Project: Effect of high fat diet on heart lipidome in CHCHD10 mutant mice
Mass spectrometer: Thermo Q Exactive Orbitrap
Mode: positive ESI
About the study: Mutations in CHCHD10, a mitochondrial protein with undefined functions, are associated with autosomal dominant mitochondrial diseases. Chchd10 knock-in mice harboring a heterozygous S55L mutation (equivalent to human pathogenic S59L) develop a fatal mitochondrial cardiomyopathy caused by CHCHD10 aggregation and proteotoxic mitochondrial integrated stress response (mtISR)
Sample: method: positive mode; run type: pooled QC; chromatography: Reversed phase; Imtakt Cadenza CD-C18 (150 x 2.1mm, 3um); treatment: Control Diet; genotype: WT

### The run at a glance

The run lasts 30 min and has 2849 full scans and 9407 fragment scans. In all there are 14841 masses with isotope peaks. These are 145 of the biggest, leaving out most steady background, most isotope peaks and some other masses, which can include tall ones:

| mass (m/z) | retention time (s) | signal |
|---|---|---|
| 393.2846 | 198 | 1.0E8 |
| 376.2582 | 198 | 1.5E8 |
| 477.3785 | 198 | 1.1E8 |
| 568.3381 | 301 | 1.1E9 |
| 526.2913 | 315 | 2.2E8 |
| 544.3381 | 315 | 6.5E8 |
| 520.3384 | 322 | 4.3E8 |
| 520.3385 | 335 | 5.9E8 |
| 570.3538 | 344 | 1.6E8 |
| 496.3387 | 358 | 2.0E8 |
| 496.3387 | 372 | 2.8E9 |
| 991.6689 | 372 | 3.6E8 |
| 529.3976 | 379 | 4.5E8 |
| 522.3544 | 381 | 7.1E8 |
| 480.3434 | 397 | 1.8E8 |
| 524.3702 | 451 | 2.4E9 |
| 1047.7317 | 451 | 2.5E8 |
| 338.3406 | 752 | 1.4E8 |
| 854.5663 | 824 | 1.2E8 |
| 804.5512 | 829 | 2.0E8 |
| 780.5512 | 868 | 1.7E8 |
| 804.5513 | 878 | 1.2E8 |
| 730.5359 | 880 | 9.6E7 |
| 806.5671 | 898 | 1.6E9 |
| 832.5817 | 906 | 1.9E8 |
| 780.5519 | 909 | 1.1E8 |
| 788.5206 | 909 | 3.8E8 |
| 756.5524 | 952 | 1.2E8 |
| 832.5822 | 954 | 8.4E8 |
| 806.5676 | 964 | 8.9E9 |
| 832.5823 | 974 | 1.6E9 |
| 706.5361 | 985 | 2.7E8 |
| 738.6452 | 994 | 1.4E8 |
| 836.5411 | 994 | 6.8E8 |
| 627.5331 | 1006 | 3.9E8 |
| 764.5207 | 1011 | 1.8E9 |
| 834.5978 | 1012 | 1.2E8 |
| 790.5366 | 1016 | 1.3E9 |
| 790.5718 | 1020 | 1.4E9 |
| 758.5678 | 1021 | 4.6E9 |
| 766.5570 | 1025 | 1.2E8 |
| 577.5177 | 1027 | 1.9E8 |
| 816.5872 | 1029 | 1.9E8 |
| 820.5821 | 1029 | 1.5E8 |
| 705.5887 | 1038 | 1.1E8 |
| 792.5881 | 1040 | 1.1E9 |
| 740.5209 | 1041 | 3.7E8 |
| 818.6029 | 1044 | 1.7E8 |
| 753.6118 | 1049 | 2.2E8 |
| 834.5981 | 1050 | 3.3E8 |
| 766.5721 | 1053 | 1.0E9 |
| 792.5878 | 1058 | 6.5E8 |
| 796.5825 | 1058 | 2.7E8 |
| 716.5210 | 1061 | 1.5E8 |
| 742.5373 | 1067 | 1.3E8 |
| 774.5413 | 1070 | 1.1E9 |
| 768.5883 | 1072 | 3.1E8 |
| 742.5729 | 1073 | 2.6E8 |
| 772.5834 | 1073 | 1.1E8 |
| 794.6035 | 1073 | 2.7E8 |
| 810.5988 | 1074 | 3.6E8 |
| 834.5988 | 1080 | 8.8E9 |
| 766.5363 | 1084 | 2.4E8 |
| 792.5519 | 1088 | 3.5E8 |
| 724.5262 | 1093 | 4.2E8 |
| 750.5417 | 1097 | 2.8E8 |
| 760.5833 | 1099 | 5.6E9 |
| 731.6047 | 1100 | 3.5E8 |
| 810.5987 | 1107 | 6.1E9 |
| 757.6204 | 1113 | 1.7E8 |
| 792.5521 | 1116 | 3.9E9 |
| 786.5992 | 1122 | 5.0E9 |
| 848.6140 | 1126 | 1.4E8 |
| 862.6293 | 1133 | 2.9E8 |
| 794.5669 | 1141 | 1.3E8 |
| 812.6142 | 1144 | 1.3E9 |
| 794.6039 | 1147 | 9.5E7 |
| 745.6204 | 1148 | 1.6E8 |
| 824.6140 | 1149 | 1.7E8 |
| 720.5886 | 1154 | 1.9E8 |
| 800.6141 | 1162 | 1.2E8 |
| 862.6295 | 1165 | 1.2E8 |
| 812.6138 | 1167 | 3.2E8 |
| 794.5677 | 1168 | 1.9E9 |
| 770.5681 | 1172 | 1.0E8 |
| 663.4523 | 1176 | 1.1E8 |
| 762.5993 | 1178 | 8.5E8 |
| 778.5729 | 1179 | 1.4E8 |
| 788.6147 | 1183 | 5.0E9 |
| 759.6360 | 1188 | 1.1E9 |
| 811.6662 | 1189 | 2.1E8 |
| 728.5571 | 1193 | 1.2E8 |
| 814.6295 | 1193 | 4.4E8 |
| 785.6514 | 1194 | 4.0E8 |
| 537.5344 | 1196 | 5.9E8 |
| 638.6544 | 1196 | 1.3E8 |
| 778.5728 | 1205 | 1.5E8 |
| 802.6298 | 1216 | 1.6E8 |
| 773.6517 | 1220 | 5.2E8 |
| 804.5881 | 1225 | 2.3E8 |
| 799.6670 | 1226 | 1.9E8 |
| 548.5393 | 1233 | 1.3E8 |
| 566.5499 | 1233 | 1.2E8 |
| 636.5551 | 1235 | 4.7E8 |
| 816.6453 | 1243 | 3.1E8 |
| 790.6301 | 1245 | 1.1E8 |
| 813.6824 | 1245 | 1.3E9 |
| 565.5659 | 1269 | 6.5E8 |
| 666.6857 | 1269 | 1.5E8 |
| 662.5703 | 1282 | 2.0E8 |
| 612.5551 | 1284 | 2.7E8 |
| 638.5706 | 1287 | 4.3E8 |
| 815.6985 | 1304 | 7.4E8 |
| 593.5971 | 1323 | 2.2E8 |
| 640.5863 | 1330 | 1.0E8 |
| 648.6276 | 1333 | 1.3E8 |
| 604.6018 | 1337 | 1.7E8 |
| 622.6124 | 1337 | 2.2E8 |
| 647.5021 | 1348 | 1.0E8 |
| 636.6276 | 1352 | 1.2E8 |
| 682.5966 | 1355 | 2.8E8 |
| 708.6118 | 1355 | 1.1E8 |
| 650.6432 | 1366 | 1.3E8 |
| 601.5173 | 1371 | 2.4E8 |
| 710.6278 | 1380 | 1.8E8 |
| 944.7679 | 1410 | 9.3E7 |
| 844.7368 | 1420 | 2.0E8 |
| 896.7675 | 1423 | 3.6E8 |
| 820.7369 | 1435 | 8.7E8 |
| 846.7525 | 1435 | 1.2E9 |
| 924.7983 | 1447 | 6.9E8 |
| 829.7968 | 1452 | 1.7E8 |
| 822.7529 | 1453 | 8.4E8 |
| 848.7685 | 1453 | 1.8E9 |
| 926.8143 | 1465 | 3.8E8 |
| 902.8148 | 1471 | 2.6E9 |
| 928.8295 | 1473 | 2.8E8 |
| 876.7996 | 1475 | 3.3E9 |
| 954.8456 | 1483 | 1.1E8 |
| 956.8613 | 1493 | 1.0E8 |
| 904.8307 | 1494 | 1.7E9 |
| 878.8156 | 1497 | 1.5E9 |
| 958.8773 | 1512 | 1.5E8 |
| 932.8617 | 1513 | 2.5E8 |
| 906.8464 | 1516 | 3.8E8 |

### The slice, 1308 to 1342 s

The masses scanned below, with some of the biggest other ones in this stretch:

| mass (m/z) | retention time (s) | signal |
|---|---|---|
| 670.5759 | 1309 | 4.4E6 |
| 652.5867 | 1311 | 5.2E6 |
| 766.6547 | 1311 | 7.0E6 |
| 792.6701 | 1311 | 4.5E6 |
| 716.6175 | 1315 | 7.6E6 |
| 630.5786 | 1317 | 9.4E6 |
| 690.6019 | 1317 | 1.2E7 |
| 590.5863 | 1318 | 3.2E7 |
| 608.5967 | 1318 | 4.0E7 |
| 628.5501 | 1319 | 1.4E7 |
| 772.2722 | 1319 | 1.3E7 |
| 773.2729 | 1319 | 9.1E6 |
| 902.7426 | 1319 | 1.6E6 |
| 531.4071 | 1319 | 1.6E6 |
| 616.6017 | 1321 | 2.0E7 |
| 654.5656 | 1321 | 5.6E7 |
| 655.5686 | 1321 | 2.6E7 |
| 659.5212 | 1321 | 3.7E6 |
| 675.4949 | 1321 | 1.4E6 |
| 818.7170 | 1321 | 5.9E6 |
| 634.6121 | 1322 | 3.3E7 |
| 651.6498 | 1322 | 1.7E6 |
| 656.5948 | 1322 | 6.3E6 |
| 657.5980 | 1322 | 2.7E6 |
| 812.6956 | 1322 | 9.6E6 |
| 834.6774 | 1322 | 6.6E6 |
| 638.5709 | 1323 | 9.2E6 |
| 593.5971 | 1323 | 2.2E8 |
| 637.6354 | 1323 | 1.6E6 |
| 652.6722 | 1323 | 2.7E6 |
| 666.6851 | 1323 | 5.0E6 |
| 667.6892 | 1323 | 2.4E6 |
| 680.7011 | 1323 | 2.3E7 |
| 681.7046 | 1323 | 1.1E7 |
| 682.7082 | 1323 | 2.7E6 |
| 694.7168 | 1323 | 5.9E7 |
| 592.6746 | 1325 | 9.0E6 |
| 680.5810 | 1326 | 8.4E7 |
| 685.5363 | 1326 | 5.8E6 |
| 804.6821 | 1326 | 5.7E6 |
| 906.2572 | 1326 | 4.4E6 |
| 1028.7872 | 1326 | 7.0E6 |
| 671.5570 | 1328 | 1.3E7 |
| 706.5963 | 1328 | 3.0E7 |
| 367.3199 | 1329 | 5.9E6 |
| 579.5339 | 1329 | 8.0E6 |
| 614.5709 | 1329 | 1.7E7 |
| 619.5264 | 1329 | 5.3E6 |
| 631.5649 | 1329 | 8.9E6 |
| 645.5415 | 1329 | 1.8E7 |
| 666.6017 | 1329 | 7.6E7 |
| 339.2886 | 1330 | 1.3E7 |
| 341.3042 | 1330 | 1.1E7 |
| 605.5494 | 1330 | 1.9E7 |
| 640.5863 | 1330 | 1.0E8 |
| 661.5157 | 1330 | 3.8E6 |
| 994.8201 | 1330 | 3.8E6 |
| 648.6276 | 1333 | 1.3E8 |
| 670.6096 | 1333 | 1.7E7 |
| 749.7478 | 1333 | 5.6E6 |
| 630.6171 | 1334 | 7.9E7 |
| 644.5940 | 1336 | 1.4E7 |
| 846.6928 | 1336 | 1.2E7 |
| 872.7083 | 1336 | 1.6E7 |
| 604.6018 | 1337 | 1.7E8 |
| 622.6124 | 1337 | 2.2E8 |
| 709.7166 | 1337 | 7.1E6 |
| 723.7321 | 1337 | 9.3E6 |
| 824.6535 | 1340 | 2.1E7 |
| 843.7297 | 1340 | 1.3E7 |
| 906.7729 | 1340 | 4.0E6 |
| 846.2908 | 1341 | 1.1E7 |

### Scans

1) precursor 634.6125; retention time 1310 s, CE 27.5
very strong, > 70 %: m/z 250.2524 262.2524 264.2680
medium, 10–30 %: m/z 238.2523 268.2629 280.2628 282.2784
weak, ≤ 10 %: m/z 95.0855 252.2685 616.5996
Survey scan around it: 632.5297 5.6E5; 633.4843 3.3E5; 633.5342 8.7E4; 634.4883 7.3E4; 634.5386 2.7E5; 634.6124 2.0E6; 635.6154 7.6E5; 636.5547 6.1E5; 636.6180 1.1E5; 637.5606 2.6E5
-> ceramide; Cer 41:2;O2; C41H79NO3; [M+H]+. Sum composition; the individual chains are not resolved.
Fragment ions: 95.0855 = C7H11+ | 238.2523 = C16H32N+ | 250.2524 = C17H32N+ | 252.2685 = C17H34N+ | 262.2524 = C18H32N+ | 264.2680 = C18H34N+ | 268.2629 = C17H34NO+ | 280.2628 = C18H34NO+ | 282.2784 = C18H36NO+

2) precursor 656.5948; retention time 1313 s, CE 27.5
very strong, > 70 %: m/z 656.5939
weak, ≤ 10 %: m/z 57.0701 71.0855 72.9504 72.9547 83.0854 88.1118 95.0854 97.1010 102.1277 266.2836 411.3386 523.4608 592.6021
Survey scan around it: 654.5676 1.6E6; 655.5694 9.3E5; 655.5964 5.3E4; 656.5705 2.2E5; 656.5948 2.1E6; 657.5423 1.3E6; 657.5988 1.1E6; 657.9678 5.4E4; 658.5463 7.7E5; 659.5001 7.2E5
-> Appears at about the same time as scan 1, and the two masses fit one molecule, C41H79NO3, as [M+H]+ there and [M+Na]+ here. [M+Na]+ of Cer 41:2;O2, C41H79NO3. This ion alone may not settle the call. (p = 0.92).
Fragment ions: 57.0701 = C4H9+ | 71.0855 = C5H11+ | 83.0854 = C6H11+ | 88.1118 = C5H14N+ | 95.0854 = C7H11+ | 97.1010 = C7H13+ | 102.1277 = C6H16N+ | 266.2836 = C18H36N+ | 592.6021 = C39H78NO2+ (loss of C2HNaO) | 656.5939 = C41H79NNaO3+ (precursor)

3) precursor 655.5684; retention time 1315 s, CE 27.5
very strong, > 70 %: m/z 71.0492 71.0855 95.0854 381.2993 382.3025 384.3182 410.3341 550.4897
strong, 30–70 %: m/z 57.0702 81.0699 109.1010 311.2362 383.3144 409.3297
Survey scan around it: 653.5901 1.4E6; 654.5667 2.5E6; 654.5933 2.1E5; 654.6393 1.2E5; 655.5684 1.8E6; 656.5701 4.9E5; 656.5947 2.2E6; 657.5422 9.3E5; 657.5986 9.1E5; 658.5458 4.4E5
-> Ion formula C39H76NO6+; adduct and structure open. (p = 0.96) Likely class: Glycerolipids. The selected precursor is its M+1 isotope peak.

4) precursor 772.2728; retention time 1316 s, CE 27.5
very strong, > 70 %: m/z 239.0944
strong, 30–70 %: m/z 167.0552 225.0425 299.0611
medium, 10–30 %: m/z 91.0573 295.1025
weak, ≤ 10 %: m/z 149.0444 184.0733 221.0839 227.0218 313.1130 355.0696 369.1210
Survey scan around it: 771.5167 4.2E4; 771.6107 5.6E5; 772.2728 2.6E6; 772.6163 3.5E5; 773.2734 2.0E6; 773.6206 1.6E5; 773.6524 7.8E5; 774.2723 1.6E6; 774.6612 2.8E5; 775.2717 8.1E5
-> Likely siloxane background ion. (p = 0.95)

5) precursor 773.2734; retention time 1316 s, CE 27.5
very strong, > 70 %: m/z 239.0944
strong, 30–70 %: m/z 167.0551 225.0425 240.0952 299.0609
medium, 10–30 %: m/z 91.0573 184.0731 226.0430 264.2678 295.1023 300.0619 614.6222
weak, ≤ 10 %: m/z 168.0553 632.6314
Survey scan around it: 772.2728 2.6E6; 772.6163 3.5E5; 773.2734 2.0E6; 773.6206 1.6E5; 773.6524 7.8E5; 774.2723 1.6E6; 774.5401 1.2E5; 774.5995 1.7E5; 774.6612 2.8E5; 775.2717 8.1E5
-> Likely siloxane background ion. (p = 0.95)

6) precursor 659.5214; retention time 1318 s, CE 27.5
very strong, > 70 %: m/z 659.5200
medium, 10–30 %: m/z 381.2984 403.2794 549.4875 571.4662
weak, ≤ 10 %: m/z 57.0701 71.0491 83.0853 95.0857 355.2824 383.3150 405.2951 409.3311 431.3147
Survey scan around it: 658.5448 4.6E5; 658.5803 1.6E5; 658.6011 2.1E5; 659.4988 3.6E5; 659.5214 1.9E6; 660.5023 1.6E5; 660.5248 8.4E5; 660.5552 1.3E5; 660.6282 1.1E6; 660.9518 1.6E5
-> Best ion formula, uncertain: C39H72NaO6+.
Fragment ions: 57.0701 = C4H9+ | 71.0491 = C4H7O+ | 83.0853 = C6H11+ | 95.0857 = C7H11+ | 383.3150 = C23H43O4+ | 409.3311 = C25H45O4+ | 549.4875 = C35H65O4+ | 659.5200 = C39H72NaO6+ (precursor)

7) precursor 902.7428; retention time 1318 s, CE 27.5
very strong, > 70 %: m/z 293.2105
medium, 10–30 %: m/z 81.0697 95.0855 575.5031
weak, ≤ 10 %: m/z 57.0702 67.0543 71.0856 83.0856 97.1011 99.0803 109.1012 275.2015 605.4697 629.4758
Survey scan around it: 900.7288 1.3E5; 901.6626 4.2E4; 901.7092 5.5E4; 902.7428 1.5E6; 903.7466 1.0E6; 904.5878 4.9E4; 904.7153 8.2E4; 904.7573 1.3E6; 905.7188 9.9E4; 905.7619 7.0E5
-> Best ion formula, uncertain: C55H100NO8+.
Fragment ions: 57.0702 = C4H9+ | 67.0543 = C5H7+ | 71.0856 = C5H11+ | 81.0697 = C6H9+ | 83.0856 = C6H11+ | 95.0855 = C7H11+ | 97.1011 = C7H13+ | 99.0803 = C6H11O+ | 109.1012 = C8H13+ | 293.2105 = C18H29O3+ | 575.5031 = C37H67O4+ | 629.4758 = C39H65O6+

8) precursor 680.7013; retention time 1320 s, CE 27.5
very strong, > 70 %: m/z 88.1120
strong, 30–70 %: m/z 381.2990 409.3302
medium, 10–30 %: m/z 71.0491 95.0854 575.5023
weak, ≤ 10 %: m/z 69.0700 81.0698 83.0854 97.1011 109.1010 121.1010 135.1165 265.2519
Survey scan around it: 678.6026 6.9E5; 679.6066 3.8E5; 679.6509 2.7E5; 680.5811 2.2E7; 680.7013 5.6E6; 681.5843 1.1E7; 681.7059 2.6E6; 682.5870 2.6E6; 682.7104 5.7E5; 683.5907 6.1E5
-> Fragments with one fitting formula: 135.1165 C10H15+, 121.1010 C9H13+, 109.1010 C8H13+, 97.1011 C7H13+, 95.0854 C7H11+, 88.1120 C5H14N+, 83.0854 C6H11+, 81.0698 C6H9+, 71.0491 C4H7O+, 69.0700 C5H9+. No confident formula. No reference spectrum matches. The spectrum may be mixed.

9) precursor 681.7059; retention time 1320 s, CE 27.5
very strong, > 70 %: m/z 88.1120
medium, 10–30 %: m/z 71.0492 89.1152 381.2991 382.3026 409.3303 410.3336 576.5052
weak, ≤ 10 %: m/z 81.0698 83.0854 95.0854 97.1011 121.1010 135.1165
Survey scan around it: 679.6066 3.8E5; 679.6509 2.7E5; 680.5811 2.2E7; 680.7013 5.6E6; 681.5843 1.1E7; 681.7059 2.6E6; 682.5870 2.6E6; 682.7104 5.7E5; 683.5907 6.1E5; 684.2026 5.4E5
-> Fragments with one fitting formula: 135.1165 C10H15+, 121.1010 C9H13+, 97.1011 C7H13+, 95.0854 C7H11+, 88.1120 C5H14N+, 83.0854 C6H11+, 81.0698 C6H9+, 71.0492 C4H7O+. No confident formula. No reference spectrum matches. The spectrum may be mixed.

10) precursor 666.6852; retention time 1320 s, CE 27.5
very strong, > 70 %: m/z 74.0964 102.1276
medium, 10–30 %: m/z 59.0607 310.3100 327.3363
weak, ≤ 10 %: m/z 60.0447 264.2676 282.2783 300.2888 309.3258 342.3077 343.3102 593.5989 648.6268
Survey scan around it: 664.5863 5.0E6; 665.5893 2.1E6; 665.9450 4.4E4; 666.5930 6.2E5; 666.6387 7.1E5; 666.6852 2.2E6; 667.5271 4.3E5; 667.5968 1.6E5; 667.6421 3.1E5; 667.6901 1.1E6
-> Fragments with one fitting formula: 102.1276 C6H16N+, 74.0964 C4H12N+, 60.0447 C2H6NO+, 59.0607 C2H7N2+. Ranked ion formulas (unconfirmed): C42H88N3O2+, score 0.16. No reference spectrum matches.

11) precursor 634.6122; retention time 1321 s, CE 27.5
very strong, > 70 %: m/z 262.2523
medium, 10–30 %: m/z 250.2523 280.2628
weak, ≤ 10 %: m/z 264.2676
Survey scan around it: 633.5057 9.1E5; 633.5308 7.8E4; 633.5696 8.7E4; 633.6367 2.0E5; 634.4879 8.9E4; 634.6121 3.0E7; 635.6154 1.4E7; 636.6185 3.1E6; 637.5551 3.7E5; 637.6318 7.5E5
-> A weak lead: Cer 41:2;O2, C41H79NO3, [M+H]+. (p = 0.67).
Fragment ions: 250.2523 = C17H32N+ | 262.2523 = C18H32N+ | 264.2676 = C18H34N+ | 280.2628 = C18H34NO+

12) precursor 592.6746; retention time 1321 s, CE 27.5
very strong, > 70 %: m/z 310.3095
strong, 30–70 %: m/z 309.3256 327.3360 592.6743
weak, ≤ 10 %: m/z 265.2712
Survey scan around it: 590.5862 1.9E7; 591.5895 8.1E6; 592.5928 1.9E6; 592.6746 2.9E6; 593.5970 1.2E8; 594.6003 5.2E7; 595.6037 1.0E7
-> Best ion formula, uncertain: C41H86N+. Much of the strong signal is not assigned to this ion.

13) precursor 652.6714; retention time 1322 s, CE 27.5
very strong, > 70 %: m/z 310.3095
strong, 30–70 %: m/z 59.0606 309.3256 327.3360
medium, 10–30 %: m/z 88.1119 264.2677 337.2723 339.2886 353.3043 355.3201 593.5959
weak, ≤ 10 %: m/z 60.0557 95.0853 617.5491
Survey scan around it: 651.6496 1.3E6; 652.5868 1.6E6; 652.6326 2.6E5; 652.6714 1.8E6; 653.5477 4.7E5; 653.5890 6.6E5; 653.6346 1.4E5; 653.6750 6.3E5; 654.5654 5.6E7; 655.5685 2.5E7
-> Fragments with one fitting formula: 95.0853 C7H11+, 88.1119 C5H14N+, 59.0606 C2H7N2+. No confident formula. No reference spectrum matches.

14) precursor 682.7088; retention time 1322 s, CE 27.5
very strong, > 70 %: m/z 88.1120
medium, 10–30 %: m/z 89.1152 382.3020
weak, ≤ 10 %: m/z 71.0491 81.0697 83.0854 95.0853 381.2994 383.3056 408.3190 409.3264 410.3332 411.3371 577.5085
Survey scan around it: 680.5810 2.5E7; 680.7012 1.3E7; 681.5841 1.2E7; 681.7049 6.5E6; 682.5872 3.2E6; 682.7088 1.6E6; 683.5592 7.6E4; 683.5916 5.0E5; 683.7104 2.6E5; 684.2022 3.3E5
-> Fragments with one fitting formula: 95.0853 C7H11+, 88.1120 C5H14N+, 71.0491 C4H7O+. No confident formula. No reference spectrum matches. The spectrum may be mixed.

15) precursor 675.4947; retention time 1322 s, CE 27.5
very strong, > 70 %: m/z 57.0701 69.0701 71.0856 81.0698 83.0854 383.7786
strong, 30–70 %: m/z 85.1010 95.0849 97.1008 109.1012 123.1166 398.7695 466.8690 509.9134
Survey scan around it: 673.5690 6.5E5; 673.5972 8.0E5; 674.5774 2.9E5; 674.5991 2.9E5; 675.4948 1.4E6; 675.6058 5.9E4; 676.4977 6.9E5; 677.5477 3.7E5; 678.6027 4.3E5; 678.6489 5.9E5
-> Elutes with scan 6, and together they fit one molecule, C39H72O6, as [M+Na]+ there and [M+K]+ here. So this ion is probably C39H72KO6+.
Fragment ions: 57.0701 = C4H9+ | 69.0701 = C5H9+ | 71.0856 = C5H11+ | 81.0698 = C6H9+ | 83.0854 = C6H11+ | 85.1010 = C6H13+ | 95.0849 = C7H11+ | 97.1008 = C7H13+ | 109.1012 = C8H13+ | 123.1166 = C9H15+

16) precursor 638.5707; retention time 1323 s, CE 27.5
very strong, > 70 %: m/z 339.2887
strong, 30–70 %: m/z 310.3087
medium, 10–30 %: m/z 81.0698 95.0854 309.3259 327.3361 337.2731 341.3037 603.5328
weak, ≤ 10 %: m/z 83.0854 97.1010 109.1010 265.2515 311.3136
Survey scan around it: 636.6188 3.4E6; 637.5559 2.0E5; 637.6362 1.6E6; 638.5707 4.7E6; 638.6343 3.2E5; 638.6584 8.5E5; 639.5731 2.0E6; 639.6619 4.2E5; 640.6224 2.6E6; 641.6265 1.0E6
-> The fragments point to diacylglycerol: DG 18:1_18:1, C39H72O5, [M+NH4]+. Chain lengths come from the fragments; sn-positions and double-bond positions are open.
Fragment ions: 81.0698 = C6H9+ | 83.0854 = C6H11+ | 95.0854 = C7H11+ | 97.1010 = C7H13+ | 109.1010 = C8H13+ | 265.2515 = C18H33O+ | 337.2731 = C21H37O3+ | 339.2887 = C21H39O3+ | 341.3037 = C21H41O3+ | 603.5328 = C39H71O4+ (loss of H2O + NH3)

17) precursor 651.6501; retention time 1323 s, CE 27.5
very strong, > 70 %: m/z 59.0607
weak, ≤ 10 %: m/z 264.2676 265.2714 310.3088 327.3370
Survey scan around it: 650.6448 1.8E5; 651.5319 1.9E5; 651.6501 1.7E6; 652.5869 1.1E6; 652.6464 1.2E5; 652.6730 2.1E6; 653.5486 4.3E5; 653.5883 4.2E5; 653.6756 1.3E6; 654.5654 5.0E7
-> Fragments with one fitting formula: 59.0607 C2H7N2+. Ranked ion formulas (unconfirmed): C40H83N4O2+, score 0.30. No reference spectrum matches.

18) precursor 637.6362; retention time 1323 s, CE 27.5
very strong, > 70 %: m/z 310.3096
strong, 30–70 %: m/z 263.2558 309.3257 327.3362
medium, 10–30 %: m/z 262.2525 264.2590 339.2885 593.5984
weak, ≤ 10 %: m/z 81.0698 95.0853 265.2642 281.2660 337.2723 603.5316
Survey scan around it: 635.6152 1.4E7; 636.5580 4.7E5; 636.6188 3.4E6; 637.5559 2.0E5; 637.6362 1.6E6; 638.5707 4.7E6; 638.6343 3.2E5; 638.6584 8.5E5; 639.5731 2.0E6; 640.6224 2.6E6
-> Fragments with one fitting formula: 95.0853 C7H11+, 81.0698 C6H9+. No confident formula. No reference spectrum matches.

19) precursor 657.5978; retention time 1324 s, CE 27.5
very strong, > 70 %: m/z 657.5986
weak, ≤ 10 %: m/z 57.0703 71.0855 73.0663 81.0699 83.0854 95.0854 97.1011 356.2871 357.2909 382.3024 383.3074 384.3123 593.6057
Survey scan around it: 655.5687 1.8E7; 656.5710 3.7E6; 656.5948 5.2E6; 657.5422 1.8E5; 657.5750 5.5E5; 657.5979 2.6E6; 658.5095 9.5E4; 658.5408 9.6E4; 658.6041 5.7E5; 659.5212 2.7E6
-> Fragments with one fitting formula: 97.1011 C7H13+, 95.0854 C7H11+, 83.0854 C6H11+, 81.0699 C6H9+, 71.0855 C5H11+, 57.0703 C4H9+. No confident formula. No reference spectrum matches.

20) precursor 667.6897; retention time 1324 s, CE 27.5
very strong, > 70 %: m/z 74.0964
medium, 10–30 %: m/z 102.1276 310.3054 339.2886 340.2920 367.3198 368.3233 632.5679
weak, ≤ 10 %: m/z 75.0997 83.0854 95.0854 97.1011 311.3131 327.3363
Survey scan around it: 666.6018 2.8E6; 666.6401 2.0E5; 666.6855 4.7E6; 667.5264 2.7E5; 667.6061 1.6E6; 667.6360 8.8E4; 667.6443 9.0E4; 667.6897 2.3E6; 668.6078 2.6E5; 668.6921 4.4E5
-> Fragments with one fitting formula: 102.1276 C6H16N+, 97.1011 C7H13+, 95.0854 C7H11+, 83.0854 C6H11+, 74.0964 C4H12N+. No confident formula. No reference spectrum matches.

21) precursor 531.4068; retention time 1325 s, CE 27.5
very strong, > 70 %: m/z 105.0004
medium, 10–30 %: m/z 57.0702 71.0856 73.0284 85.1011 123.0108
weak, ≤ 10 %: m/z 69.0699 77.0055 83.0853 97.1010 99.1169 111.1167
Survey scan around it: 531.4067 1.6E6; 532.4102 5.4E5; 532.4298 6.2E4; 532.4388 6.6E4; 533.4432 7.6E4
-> [M+H]+ of C30H58O5S; probably CCCCCCCCCCCCOC(=O)CCSCCC(=O)OCCCCCCC(O)CCCCC or a near isomer. (p = 0.87).
Fragment ions: 57.0702 = C4H9+ | 69.0699 = C5H9+ | 71.0856 = C5H11+ | 73.0284 = C3H5O2+ | 83.0853 = C6H11+ | 85.1011 = C6H13+ | 97.1010 = C7H13+ | 99.1169 = C7H15+ | 105.0004 = C3H5O2S+ | 111.1167 = C8H15+ | 123.0108 = C3H7O3S+

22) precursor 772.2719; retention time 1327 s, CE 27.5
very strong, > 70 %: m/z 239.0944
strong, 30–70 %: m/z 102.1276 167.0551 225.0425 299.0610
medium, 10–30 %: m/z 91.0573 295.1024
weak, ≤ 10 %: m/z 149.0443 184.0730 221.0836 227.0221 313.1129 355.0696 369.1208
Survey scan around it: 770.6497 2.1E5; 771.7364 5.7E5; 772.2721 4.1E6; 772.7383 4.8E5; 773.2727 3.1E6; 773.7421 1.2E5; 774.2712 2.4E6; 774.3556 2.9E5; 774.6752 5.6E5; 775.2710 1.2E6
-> Likely siloxane background ion. (p = 0.95)

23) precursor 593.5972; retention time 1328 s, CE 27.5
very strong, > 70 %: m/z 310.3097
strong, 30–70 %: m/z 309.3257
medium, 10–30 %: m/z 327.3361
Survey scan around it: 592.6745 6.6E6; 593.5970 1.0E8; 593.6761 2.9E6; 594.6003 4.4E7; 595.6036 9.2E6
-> [M+H]+ of C38H76N2O2; probably CCCCCCCCCCCCCCCCCC(=O)NCCNC(=O)CCCCCCCCCCCCCCCCC or a near isomer. (p = 0.75).
Fragment ions: 309.3257 = C20H41N2+ | 310.3097 = C20H40NO+ | 327.3361 = C20H43N2O+

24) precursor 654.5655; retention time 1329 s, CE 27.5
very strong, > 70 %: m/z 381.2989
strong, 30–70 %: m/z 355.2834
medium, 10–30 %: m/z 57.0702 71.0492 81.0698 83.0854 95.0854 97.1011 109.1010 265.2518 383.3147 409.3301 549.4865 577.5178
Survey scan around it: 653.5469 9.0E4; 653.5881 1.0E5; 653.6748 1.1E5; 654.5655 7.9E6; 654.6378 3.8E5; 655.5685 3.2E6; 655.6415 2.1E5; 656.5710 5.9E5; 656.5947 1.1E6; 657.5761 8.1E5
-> Elutes with scan 6, and the two masses fit one molecule, C39H72O6, as [M+Na]+ there and [M+NH4]+ here. So this ion is probably C39H76NO6+.
Fragment ions: 57.0702 = C4H9+ | 71.0492 = C4H7O+ | 81.0698 = C6H9+ | 83.0854 = C6H11+ | 95.0854 = C7H11+ | 97.1011 = C7H13+ | 109.1010 = C8H13+ | 265.2518 = C18H33O+ | 355.2834 = C21H39O4+ | 381.2989 = C23H41O4+ | 383.3147 = C23H43O4+ | 409.3301 = C25H45O4+ | 549.4865 = C35H65O4+ | 577.5178 = C37H69O4+ (loss of C2H7NO2)

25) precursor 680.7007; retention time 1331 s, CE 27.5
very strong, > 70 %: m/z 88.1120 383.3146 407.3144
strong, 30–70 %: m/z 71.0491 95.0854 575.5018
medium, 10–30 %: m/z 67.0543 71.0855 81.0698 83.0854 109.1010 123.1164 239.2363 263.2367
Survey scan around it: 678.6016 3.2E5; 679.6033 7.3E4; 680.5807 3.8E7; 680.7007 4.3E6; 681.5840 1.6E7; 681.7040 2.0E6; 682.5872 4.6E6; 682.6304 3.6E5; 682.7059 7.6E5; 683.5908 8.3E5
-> Fragments with one fitting formula: 123.1164 C9H15+, 109.1010 C8H13+, 95.0854 C7H11+, 88.1120 C5H14N+, 83.0854 C6H11+, 81.0698 C6H9+, 71.0855 C5H11+, 71.0491 C4H7O+, 67.0543 C5H7+. No confident formula. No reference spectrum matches. The spectrum may be mixed.

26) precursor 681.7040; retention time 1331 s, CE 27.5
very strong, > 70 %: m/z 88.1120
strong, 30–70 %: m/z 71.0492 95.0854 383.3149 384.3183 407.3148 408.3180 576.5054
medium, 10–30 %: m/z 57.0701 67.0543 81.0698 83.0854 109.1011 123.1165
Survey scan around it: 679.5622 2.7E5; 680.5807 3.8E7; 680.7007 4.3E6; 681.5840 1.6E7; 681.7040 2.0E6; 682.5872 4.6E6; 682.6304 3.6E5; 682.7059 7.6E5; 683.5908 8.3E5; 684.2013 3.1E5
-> Fragments with one fitting formula: 123.1165 C9H15+, 109.1011 C8H13+, 95.0854 C7H11+, 88.1120 C5H14N+, 83.0854 C6H11+, 81.0698 C6H9+, 71.0492 C4H7O+, 67.0543 C5H7+, 57.0701 C4H9+. No confident formula. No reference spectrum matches. The spectrum may be mixed.

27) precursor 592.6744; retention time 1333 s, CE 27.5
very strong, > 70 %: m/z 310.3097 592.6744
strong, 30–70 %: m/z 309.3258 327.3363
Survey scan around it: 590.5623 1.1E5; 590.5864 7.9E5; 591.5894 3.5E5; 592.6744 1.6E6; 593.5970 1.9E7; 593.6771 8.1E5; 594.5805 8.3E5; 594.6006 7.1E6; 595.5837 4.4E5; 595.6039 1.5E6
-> Best ion formula, uncertain: C41H86N+. Much of the strong signal is not assigned to this ion.

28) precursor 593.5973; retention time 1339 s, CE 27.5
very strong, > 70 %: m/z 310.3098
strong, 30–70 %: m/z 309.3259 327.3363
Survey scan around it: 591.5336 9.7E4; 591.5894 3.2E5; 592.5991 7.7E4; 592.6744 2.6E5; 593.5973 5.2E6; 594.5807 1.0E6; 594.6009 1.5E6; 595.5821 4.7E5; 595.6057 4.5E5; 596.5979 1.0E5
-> [M+H]+ of C38H76N2O2; probably CCCCCCCCCCCCCCCCCC(=O)NCCNC(=O)CCCCCCCCCCCCCCCCC or a near isomer. (p = 0.75).
Fragment ions: 309.3259 = C20H41N2+ | 310.3098 = C20H40NO+ | 327.3363 = C20H43N2O+

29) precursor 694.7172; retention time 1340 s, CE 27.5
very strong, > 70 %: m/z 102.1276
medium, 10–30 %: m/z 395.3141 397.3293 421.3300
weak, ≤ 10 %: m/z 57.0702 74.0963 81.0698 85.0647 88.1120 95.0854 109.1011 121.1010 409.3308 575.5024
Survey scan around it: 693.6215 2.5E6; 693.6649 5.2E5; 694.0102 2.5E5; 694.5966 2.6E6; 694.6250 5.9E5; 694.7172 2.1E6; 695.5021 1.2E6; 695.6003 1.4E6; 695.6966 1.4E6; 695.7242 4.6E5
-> Fragments with one fitting formula: 102.1276 C6H16N+, 95.0854 C7H11+, 88.1120 C5H14N+, 85.0647 C5H9O+, 81.0698 C6H9+, 57.0702 C4H9+. Ranked ion formulas (unconfirmed): C44H92N3O2+, score 0.09. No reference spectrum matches. The spectrum may be mixed.

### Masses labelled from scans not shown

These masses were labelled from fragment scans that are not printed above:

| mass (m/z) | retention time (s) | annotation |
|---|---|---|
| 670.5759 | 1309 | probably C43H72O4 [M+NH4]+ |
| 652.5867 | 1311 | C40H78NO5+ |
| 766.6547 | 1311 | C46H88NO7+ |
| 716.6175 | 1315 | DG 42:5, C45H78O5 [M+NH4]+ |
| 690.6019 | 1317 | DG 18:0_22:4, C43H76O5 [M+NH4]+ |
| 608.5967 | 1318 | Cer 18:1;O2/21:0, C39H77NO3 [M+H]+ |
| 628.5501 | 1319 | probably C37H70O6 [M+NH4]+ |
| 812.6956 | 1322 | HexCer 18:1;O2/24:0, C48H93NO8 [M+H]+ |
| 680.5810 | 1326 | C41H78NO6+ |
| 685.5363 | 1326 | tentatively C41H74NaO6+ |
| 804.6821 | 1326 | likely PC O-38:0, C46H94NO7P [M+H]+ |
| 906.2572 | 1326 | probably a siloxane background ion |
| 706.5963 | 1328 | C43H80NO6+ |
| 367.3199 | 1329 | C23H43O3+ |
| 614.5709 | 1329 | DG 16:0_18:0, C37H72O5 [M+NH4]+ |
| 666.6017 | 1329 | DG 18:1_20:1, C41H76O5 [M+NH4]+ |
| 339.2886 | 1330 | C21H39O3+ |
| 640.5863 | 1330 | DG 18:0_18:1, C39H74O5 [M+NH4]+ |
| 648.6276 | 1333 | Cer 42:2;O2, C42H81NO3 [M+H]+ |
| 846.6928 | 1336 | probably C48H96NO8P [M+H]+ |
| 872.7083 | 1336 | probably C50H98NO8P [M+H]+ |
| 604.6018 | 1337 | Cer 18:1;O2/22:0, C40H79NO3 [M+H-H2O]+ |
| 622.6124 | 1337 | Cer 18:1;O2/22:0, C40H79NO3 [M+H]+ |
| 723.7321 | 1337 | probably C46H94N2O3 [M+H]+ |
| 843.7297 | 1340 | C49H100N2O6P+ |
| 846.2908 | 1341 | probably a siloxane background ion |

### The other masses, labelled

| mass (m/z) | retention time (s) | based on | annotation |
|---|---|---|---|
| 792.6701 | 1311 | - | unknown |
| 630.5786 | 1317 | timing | probably [M+Na]+ of the molecule that gives 608.5967 (Cer 18:1;O2/21:0) |
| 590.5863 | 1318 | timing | probably [M+H-H2O]+ of the molecule that gives 608.5967 (Cer 18:1;O2/21:0) |
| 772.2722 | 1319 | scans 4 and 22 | probably a siloxane background ion |
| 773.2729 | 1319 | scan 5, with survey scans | probably an isotope peak of 772.2722 |
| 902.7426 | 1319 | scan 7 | tentatively C55H100NO8+ |
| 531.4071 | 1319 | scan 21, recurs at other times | likely CCCCCCCCCCCCOC(=O)CCSCCC(=O)OCCCCCCC(O)CCCCC or an isomer, C30H58O5S [M+H]+, usually a lab contaminant (perhaps background, or a peak's tail) |
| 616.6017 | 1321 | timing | probably [M+H-H2O]+ of the molecule that gives 634.6121 (Cer 41:2;O2) |
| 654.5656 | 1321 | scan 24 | tentatively C39H76NO6+, which with 659.5212 and 675.4949 fits [M+NH4]+ of C39H72O6 |
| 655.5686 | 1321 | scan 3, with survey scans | probably an isotope peak of 654.5656 |
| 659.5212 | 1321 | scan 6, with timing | probably [M+Na]+ of the molecule that gives 654.5656 (tentatively C39H72O6) |
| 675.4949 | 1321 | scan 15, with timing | probably [M+K]+ of the molecule that gives 654.5656 (tentatively C39H72O6) |
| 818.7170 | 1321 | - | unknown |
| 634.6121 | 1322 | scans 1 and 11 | Cer 41:2;O2, C41H79NO3 [M+H]+ |
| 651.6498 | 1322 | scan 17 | unknown |
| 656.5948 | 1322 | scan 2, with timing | probably [M+Na]+ of the molecule that gives 634.6121 (Cer 41:2;O2) |
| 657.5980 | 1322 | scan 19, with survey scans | probably an isotope peak of 656.5948 |
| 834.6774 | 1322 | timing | probably [M+Na]+ of the molecule that gives 812.6956 (HexCer 18:1;O2/24:0) |
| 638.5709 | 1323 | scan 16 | DG 18:1_18:1, C39H72O5 [M+NH4]+ |
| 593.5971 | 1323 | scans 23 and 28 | likely CCCCCCCCCCCCCCCCCC(=O)NCCNC(=O)CCCCCCCCCCCCCCCCC or an isomer, C38H76N2O2 [M+H]+, usually a lab contaminant |
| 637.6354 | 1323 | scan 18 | unknown |
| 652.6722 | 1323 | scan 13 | unknown |
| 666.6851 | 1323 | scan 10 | unknown |
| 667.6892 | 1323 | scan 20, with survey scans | probably an isotope peak of 666.6851 |
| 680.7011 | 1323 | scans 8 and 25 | unknown |
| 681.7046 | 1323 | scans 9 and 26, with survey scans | probably an isotope peak of 680.7011 |
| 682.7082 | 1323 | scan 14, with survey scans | probably an isotope peak of 680.7011 |
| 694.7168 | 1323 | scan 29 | unknown |
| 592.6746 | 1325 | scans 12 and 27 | tentatively C41H86N+ (the spectrum may be mixed) |
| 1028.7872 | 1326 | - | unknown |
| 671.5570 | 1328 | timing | probably [M+Na]+ of the molecule that gives 666.6017 (DG 18:1_20:1) |
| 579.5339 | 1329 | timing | probably [M+H-H2O]+ of the molecule that gives 614.5709 (DG 16:0_18:0) |
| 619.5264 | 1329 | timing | probably [M+Na]+ of the molecule that gives 614.5709 (DG 16:0_18:0) |
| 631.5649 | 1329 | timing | probably [M+H-H2O]+ of the molecule that gives 666.6017 (DG 18:1_20:1) |
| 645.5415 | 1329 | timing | probably [M+Na]+ of the molecule that gives 640.5863 (DG 18:0_18:1) |
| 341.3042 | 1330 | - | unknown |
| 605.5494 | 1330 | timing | probably [M+H-H2O]+ of the molecule that gives 640.5863 (DG 18:0_18:1) |
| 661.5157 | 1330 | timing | probably [M+K]+ of the molecule that gives 640.5863 (DG 18:0_18:1) |
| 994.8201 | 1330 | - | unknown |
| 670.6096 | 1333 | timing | probably [M+Na]+ of the molecule that gives 648.6276 (Cer 42:2;O2) |
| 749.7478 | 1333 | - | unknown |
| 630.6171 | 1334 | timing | probably [M+H-H2O]+ of the molecule that gives 648.6276 (Cer 42:2;O2) |
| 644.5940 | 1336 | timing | probably [M+Na]+ of the molecule that gives 622.6124 (Cer 18:1;O2/22:0) |
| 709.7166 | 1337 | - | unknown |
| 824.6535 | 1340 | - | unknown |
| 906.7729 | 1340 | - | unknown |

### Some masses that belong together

- At 1318 s, 3 masses probably come from one molecule, Cer 18:1;O2/21:0 (C39H77NO3): 608.5967 [M+H]+, 630.5786 [M+Na]+ and 590.5863 [M+H-H2O]+.
- At 1321 s, 3 masses probably come from one molecule, C39H72O6: 654.5656 [M+NH4]+, 659.5212 [M+Na]+ and 675.4949 [M+K]+.
- At 1322 s, 3 masses probably come from one molecule, Cer 41:2;O2 (C41H79NO3): 634.6121 [M+H]+, 656.5948 [M+Na]+ and 616.6017 [M+H-H2O]+.
- At 1322 s, 2 masses probably come from one molecule, HexCer 18:1;O2/24:0 (C48H93NO8): 812.6956 [M+H]+ and 834.6774 [M+Na]+.
- At 1329 s, 3 masses probably come from one molecule, DG 18:1_20:1 (C41H76O5): 666.6017 [M+NH4]+, 671.5570 [M+Na]+ and 631.5649 [M+H-H2O]+.
- At 1329 s, 3 masses probably come from one molecule, DG 16:0_18:0 (C37H72O5): 614.5709 [M+NH4]+, 619.5264 [M+Na]+ and 579.5339 [M+H-H2O]+.
- At 1330 s, 4 masses probably come from one molecule, DG 18:0_18:1 (C39H74O5): 640.5863 [M+NH4]+, 645.5415 [M+Na]+, 661.5157 [M+K]+ and 605.5494 [M+H-H2O]+.
- At 1333 s, 3 masses probably come from one molecule, Cer 42:2;O2 (C42H81NO3): 648.6276 [M+H]+, 670.6096 [M+Na]+ and 630.6171 [M+H-H2O]+.
- At 1337 s, 2 masses probably come from one molecule, Cer 18:1;O2/22:0 (C40H79NO3): 622.6124 [M+H]+ and 644.5940 [M+Na]+.